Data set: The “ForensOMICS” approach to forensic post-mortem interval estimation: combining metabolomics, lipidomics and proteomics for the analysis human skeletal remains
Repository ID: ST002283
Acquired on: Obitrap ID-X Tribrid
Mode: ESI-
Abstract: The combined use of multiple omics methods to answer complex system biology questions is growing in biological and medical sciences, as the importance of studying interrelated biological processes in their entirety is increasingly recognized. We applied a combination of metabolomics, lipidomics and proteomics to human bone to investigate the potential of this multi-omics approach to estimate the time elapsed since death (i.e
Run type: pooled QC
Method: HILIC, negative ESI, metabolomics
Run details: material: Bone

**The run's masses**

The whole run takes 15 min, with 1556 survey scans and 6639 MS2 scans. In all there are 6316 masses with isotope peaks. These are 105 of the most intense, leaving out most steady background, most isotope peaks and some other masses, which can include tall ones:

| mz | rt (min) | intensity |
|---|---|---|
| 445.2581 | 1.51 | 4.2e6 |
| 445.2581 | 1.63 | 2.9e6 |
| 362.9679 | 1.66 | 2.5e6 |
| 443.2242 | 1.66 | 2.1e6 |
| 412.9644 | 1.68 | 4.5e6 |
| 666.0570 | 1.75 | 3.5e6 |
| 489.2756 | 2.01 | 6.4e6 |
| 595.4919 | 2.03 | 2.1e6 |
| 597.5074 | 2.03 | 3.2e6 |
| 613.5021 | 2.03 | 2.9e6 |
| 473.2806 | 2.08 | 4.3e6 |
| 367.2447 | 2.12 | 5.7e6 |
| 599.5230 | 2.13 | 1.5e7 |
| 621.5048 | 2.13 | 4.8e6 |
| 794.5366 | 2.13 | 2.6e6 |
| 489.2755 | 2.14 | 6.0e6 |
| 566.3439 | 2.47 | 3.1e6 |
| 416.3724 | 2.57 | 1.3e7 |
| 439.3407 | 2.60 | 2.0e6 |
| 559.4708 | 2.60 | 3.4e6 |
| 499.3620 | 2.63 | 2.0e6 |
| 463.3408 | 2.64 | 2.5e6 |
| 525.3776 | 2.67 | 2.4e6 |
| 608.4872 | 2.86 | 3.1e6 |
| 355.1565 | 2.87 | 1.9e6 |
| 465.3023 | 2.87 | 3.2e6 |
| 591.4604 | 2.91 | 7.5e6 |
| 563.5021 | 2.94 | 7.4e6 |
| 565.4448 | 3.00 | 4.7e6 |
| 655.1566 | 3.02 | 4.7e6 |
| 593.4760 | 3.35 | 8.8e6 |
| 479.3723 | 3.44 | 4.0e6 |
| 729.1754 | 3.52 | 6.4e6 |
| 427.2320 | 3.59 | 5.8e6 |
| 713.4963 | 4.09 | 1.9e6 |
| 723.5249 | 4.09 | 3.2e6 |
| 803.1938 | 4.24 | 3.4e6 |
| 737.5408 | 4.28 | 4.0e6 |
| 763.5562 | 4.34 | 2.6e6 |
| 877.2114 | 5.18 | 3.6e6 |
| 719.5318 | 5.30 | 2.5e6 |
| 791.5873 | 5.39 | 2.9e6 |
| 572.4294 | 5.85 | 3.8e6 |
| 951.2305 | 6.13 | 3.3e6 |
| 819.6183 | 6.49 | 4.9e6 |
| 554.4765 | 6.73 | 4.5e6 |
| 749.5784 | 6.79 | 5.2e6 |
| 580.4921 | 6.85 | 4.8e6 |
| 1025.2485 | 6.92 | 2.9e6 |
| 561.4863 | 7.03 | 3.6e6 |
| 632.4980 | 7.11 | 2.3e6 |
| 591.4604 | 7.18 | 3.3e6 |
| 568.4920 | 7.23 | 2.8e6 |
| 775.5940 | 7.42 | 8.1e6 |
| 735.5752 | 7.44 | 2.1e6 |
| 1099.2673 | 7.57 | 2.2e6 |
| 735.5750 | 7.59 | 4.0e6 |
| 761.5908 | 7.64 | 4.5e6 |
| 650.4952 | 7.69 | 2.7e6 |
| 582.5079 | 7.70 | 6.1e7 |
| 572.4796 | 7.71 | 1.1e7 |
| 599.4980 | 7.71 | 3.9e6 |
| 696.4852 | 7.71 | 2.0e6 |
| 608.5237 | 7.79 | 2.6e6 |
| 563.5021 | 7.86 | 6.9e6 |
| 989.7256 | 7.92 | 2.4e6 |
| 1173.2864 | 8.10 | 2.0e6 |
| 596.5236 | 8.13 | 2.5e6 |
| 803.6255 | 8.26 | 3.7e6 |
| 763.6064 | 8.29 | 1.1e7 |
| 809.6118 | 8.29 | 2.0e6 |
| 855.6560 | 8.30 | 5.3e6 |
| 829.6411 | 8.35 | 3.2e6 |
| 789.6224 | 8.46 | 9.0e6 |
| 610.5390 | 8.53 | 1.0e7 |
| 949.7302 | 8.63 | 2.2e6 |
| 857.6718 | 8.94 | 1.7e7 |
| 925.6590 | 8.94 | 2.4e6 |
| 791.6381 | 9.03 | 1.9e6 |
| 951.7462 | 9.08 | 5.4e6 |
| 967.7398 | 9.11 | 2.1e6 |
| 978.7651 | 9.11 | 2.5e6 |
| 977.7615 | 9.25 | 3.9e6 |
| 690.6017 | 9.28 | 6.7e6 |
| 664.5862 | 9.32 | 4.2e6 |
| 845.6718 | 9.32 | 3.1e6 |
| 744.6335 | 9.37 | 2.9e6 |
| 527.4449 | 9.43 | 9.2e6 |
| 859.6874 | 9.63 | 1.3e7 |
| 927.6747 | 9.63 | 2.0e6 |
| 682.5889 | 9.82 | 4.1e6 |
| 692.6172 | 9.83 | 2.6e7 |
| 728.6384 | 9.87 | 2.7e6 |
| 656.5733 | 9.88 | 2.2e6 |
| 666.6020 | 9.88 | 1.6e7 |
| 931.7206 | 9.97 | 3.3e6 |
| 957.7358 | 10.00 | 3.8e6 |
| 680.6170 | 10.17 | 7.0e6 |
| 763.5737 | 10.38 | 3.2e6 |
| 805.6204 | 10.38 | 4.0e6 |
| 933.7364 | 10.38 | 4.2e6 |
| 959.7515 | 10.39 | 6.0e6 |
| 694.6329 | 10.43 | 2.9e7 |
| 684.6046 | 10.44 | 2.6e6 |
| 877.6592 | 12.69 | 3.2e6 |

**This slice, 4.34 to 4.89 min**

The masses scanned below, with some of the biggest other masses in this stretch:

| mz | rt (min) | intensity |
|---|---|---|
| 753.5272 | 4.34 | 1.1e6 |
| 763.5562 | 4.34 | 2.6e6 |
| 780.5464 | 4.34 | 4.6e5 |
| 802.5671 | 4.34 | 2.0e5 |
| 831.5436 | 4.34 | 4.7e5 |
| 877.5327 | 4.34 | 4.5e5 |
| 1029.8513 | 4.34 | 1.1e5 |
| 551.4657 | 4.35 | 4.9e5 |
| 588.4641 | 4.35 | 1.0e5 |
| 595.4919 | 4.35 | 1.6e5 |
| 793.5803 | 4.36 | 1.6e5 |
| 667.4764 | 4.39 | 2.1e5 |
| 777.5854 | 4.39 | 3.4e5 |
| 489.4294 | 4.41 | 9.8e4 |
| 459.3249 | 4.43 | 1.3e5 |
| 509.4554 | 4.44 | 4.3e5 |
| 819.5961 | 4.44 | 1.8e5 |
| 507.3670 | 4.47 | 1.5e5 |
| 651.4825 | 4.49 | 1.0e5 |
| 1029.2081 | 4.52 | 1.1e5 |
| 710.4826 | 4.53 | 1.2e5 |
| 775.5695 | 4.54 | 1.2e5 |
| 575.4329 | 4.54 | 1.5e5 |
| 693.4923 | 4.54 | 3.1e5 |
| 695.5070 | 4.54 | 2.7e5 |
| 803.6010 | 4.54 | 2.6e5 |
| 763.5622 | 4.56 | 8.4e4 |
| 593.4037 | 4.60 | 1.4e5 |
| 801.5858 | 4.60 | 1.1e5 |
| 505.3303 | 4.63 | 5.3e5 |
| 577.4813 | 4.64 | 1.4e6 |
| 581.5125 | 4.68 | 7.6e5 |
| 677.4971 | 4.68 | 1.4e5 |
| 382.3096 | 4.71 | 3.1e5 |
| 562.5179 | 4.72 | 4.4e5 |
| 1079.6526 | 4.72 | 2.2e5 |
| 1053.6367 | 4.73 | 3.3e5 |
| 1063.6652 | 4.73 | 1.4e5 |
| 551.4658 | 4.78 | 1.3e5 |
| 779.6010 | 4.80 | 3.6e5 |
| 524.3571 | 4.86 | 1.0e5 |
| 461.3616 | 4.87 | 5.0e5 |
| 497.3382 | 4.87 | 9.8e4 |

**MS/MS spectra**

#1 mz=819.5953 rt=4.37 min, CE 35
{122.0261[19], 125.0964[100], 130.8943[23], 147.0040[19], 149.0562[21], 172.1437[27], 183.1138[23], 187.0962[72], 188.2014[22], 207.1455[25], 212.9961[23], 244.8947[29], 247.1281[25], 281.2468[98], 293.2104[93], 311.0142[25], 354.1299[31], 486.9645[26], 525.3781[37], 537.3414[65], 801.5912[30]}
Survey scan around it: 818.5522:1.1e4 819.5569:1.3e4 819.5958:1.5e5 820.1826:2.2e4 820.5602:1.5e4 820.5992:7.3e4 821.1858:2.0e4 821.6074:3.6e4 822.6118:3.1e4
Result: Tentative composition C48H83O10-.
Fragment ions:
m/z 125.0964 C8H13O-
m/z 187.0962 C9H15O4-
m/z 281.2468 C18H33O2-
m/z 293.2104 C18H29O3-
m/z 525.3781 C30H53O7-
m/z 537.3414 C30H49O8-
m/z 801.5912 C48H81O9- loss of H2O

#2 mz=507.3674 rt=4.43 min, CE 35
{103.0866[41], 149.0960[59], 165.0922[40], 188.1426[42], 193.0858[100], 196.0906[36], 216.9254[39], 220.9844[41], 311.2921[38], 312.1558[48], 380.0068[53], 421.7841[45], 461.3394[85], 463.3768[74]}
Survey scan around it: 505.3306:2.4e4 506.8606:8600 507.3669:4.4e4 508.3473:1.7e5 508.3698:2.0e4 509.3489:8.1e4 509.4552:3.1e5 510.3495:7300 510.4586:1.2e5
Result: Likely formula C30H52O6 ([M-H]-, ion C30H51O6-). A better scan would help confirm this. (p = 0.75).
Fragment ions:
m/z 149.0960 C10H13O-
m/z 165.0922 C10H13O2-
m/z 193.0858 C11H13O3-
m/z 311.2921 C20H39O2-
m/z 463.3768 C29H51O4- loss of CO2

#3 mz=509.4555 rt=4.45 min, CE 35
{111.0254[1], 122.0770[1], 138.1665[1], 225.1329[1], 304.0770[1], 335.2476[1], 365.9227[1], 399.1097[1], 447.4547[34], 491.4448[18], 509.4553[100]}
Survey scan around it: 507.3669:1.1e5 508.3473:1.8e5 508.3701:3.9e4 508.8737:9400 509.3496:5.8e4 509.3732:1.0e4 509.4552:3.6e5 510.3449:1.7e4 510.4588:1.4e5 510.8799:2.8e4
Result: Tentative composition C32H61O4-. (p = 0.79).
Ranked candidates for C32H62O4 [M-H]-:
15,16-dimethyltriacontanedioic acid, CC(CCCCCCCCCCCCCC(=O)O)C(C)CCCCCCCCCCCCCC(=O)O, p=0.16
2-ethyl-2,3-diheptylhexadecanedioic acid, CCCCCCCC(CCCCCCCCCCCCC(=O)O)C(CC)(CCCCCCC)C(=O)O, p=0.08
dotriacontanedioic acid, O=C(O)CCCCCCCCCCCCCCCCCCCCCCCCCCCCCCC(=O)O, p=0.07
4-ethyl-2,2-diheptylhexadecanedioic acid, CCCCCCCC(CCCCCCC)(CC(CC)CCCCCCCCCCCC(=O)O)C(=O)O, p=0.04
something else, p=0.65
Fragment ions:
m/z 447.4547 C31H59O- loss of CH2O3
m/z 491.4448 C32H59O3- loss of H2O
m/z 509.4553 C32H61O4- precursor

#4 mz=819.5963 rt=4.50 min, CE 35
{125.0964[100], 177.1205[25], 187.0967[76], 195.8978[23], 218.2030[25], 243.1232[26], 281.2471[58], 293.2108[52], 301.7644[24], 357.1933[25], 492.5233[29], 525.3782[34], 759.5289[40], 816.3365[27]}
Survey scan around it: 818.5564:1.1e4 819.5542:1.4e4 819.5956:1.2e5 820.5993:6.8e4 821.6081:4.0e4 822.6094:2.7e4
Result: Tentative composition C48H83O10-.
Fragment ions:
m/z 125.0964 C8H13O-
m/z 187.0967 C9H15O4-
m/z 243.1232 C12H19O5-
m/z 281.2471 C18H33O2-
m/z 293.2108 C18H29O3-
m/z 357.1933 C18H29O7-
m/z 525.3782 C30H53O7-

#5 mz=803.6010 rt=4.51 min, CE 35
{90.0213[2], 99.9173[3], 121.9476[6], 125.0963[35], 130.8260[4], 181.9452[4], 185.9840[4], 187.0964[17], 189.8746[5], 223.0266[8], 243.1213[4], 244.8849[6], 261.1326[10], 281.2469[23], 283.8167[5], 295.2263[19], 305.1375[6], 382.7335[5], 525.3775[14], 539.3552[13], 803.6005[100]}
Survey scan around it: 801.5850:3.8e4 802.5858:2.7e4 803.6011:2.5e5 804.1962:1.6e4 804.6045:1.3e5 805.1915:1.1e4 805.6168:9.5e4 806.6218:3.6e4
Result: Tentative composition C48H83O9-.
Fragment ions:
m/z 125.0963 C8H13O-
m/z 187.0964 C9H15O4-
m/z 243.1213 C12H19O5-
m/z 261.1326 C12H21O6-
m/z 281.2469 C18H33O2-
m/z 295.2263 C18H31O3-
m/z 305.1375 C17H21O5-
m/z 525.3775 C30H53O7-
m/z 539.3552 C30H51O8-
m/z 803.6005 C48H83O9- precursor

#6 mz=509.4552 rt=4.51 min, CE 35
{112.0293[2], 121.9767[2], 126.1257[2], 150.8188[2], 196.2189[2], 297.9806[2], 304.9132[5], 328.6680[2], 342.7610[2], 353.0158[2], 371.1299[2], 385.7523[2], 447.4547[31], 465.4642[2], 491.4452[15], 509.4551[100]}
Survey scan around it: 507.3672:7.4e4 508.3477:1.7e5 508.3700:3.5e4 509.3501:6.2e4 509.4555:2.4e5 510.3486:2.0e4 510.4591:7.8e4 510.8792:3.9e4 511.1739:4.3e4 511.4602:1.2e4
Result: Likely formula C32H62O4 ([M-H]-, ion C32H61O4-). (p = 0.74). Class: Fatty Acyls. A better scan would help confirm this.
Fragment ions:
m/z 447.4547 C31H59O- loss of CH2O3
m/z 465.4642 C31H61O2- loss of CO2
m/z 491.4452 C32H59O3- loss of H2O
m/z 509.4551 C32H61O4- precursor

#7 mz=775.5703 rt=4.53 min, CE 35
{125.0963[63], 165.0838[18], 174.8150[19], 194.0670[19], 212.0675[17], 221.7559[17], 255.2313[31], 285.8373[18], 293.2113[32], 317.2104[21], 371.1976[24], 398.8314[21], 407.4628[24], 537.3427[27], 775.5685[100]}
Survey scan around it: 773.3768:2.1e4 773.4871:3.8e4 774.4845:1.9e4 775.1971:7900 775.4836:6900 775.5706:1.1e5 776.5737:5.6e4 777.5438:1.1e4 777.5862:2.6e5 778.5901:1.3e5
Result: Likely formula C46H80O9 ([M-H]-, ion C46H79O9-). A better scan would help confirm this. (p = 0.82).
Fragment ions:
m/z 125.0963 C8H13O-
m/z 255.2313 C16H31O2-
m/z 293.2113 C18H29O3-
m/z 317.2104 C20H29O3-
m/z 371.1976 C26H27O2-
m/z 407.4628 C29H59-
m/z 537.3427 C30H49O8-
m/z 775.5685 C46H79O9- precursor

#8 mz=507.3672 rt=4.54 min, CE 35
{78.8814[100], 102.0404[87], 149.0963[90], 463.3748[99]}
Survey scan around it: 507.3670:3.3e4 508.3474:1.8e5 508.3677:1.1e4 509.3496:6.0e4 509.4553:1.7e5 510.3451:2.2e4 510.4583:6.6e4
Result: The ion is C30H51O6-. A better scan would help confirm this. (p = 0.92).
Fragment ions:
m/z 149.0963 C10H13O-
m/z 463.3748 C29H51O4- loss of CO2

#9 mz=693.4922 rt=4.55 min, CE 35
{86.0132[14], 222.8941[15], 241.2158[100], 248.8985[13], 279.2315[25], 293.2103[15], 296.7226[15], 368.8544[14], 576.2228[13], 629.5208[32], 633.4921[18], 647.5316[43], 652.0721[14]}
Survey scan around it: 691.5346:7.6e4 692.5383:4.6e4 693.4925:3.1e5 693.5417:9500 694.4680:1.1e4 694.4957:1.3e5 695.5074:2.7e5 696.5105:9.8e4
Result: Tentative composition C38H68F3O7-. This ion alone may not settle the call.

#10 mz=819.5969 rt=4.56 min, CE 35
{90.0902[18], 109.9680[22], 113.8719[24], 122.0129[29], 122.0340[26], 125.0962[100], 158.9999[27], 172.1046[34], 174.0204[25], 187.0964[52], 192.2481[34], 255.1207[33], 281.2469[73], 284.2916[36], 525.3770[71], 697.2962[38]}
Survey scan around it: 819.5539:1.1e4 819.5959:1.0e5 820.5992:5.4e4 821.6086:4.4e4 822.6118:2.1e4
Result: Tentative composition C48H83O10-.
Fragment ions:
m/z 125.0962 C8H13O-
m/z 187.0964 C9H15O4-
m/z 255.1207 C13H19O5-
m/z 281.2469 C18H33O2-
m/z 525.3770 C30H53O7-

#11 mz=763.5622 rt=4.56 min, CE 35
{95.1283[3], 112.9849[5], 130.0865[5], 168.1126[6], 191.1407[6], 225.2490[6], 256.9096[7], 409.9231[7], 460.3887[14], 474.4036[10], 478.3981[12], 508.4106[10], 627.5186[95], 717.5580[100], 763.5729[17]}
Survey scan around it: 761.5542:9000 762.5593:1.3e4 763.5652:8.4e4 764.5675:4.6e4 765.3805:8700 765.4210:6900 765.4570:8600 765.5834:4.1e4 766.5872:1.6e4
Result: The ion is C40H80N2O9P-. A better scan would help confirm this.

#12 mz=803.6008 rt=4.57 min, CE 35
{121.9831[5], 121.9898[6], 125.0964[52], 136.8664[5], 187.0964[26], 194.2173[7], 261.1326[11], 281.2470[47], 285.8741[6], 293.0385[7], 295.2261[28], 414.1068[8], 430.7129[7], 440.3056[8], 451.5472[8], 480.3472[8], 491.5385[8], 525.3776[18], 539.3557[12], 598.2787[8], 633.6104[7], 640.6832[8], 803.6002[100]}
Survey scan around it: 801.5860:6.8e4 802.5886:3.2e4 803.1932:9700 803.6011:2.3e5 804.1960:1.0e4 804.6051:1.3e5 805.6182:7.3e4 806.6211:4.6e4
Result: Tentative composition C48H83O9-.
Fragment ions:
m/z 125.0964 C8H13O-
m/z 187.0964 C9H15O4-
m/z 261.1326 C12H21O6-
m/z 281.2470 C18H33O2-
m/z 295.2261 C18H31O3-
m/z 525.3776 C30H53O7-
m/z 539.3557 C30H51O8-
m/z 803.6002 C48H83O9- precursor

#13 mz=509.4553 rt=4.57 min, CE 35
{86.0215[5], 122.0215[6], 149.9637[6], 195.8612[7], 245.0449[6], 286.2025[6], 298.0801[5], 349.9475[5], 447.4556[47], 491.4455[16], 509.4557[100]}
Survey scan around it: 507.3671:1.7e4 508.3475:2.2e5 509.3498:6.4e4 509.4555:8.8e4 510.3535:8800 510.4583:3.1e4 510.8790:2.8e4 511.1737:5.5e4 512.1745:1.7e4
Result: Tentative composition C32H61O4-. (p = 0.65).
Fragment ions:
m/z 447.4556 C31H59O- loss of CH2O3
m/z 491.4455 C32H59O3- loss of H2O
m/z 509.4557 C32H61O4- precursor

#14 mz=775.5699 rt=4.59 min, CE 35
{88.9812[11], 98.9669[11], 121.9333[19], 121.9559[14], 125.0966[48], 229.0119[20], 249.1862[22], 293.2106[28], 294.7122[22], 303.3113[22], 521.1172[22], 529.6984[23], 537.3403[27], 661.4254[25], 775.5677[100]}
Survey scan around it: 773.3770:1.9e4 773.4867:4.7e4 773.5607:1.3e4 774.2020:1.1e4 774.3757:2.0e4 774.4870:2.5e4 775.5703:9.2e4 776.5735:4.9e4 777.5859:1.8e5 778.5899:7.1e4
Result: Likely formula C46H80O9 ([M-H]-, ion C46H79O9-). A better scan would help confirm this. (p = 0.82).
Fragment ions:
m/z 125.0966 C8H13O-
m/z 249.1862 C16H25O2-
m/z 293.2106 C18H29O3-
m/z 537.3403 C30H49O8-
m/z 661.4254 C38H61O9-
m/z 775.5677 C46H79O9- precursor

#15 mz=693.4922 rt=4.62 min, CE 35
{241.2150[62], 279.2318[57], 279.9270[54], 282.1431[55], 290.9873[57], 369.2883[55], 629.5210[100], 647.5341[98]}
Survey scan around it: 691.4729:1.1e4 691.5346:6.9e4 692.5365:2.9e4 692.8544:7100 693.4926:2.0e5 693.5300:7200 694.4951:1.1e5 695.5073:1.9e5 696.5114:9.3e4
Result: Tentative composition C38H68F3O7-. This ion alone may not settle the call.

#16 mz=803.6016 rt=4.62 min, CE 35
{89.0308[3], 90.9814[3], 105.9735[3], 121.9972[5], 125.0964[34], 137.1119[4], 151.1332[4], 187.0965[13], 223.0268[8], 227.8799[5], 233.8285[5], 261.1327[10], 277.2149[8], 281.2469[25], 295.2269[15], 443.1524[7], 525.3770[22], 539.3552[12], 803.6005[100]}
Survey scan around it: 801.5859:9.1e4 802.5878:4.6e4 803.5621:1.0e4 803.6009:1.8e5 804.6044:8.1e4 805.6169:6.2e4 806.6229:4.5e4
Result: Tentative composition C48H83O9-.
Fragment ions:
m/z 125.0964 C8H13O-
m/z 187.0965 C9H15O4-
m/z 261.1327 C12H21O6-
m/z 277.2149 C18H29O2-
m/z 281.2469 C18H33O2-
m/z 295.2269 C18H31O3-
m/z 525.3770 C30H53O7-
m/z 539.3552 C30H51O8-
m/z 803.6005 C48H83O9- precursor

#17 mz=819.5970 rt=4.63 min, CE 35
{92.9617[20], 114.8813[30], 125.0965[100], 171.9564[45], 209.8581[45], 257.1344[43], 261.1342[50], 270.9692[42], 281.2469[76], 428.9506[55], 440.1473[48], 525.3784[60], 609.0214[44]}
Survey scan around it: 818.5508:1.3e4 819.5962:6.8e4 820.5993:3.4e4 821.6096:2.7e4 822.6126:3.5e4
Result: The ion is C48H83O10-. A better scan would help confirm this.

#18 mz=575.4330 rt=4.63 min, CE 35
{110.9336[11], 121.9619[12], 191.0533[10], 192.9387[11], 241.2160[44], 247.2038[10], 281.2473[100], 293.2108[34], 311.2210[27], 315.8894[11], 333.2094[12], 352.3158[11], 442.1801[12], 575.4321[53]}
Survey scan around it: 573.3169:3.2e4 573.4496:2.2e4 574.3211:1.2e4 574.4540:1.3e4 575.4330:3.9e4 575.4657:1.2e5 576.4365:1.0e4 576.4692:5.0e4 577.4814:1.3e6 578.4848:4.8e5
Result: Tentative composition C35H59O6-. A better scan would help confirm this. (p = 0.88) The spectrum may be mixed.
Fragment ions:
m/z 241.2160 C15H29O2-
m/z 247.2038 C17H27O-
m/z 281.2473 C18H33O2-
m/z 293.2108 C18H29O3-
m/z 311.2210 C18H31O4-
m/z 575.4321 C35H59O6- precursor

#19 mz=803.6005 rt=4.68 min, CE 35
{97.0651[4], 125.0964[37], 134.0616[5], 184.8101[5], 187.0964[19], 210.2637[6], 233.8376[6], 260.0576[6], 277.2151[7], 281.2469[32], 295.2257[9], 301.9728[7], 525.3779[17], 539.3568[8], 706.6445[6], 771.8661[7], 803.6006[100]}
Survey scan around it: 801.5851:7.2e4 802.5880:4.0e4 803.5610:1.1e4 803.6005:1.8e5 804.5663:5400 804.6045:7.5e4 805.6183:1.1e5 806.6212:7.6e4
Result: Tentative composition C48H83O9-.
Fragment ions:
m/z 97.0651 C6H9O-
m/z 125.0964 C8H13O-
m/z 187.0964 C9H15O4-
m/z 277.2151 C18H29O2-
m/z 281.2469 C18H33O2-
m/z 295.2257 C18H31O3-
m/z 525.3779 C30H53O7-
m/z 539.3568 C30H51O8-
m/z 803.6006 C48H83O9- precursor

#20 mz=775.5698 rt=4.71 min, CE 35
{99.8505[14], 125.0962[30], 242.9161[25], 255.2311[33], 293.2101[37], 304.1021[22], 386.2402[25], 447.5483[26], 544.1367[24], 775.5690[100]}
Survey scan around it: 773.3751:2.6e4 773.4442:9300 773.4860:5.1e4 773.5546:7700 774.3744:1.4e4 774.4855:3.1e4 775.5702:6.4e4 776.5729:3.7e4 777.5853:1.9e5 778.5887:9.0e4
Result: The ion is C46H79O9-. A better scan would help confirm this.

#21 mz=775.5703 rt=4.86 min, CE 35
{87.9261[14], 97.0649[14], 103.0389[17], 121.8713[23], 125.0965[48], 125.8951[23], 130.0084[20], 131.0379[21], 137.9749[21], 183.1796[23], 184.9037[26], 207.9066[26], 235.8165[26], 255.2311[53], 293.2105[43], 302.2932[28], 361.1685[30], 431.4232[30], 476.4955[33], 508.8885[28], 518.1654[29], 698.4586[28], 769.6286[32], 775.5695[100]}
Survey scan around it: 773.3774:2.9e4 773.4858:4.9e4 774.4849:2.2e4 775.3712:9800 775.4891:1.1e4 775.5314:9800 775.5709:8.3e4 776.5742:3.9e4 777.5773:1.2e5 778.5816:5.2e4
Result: The ion is C46H79O9-. A better scan would help confirm this. Some main peaks are unassigned, so the spectrum may be mixed.

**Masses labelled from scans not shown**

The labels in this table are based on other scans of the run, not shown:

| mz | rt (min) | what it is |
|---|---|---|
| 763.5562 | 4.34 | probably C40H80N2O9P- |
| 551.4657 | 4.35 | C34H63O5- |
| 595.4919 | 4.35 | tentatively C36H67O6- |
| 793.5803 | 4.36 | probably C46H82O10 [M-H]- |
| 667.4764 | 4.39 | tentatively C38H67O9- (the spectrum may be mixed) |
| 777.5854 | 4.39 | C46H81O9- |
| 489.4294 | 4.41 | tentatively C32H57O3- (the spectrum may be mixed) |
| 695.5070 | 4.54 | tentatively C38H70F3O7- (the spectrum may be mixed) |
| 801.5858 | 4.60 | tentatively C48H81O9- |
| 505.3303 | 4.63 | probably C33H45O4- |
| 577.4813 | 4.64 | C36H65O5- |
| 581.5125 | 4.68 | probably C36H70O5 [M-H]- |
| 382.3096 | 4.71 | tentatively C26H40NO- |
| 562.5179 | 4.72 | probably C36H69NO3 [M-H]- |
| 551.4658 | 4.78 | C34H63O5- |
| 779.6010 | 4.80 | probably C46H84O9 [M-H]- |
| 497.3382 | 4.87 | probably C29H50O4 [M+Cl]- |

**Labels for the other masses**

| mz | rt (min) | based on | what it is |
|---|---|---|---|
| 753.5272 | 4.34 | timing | probably [M+Cl]- of the molecule that gives 763.5562 (C39H79N2O7P) |
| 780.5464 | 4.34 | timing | probably [M+NO3]- of the molecule that gives 763.5562 (C39H79N2O7P) |
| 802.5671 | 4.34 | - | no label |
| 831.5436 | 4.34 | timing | probably [M+HCOO+HCOONa]- of the molecule that gives 763.5562 (C39H79N2O7P) |
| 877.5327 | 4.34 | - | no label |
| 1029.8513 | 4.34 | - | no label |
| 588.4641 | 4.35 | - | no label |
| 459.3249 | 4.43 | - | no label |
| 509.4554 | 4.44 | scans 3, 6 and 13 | probably C32H62O4 [M-H]- |
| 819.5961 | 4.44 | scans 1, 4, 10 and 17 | tentatively C48H83O10- |
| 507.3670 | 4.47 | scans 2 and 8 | probably C30H52O6 [M-H]- |
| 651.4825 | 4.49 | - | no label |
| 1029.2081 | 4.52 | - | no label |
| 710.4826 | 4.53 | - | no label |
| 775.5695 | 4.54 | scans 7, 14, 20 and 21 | probably C46H80O9 [M-H]- |
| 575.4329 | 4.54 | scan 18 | tentatively C35H59O6- (the spectrum may be mixed) |
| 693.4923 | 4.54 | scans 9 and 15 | tentatively C38H68F3O7- |
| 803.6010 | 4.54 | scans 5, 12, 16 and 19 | tentatively C48H83O9- |
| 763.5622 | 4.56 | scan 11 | probably C40H80N2O9P- |
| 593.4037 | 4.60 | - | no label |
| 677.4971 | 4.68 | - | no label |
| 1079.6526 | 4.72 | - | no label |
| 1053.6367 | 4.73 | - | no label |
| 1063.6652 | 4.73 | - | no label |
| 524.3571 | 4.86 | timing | probably [M+NO3]- of the molecule that gives 497.3382 (C29H50O4) |
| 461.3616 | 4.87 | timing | probably [M-H]- of the molecule that gives 497.3382 (C29H50O4) |

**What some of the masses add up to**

- At 4.34 min, 4 masses probably come from one molecule, C39H79N2O7P: 763.5562 [M+HCOO]-, 753.5272 [M+Cl]-, 780.5464 [M+NO3]- and 831.5436 [M+HCOO+HCOONa]-.
- At 4.87 min, 3 masses probably come from one molecule, C29H50O4: 497.3382 [M+Cl]-, 461.3616 [M-H]- and 524.3571 [M+NO3]-.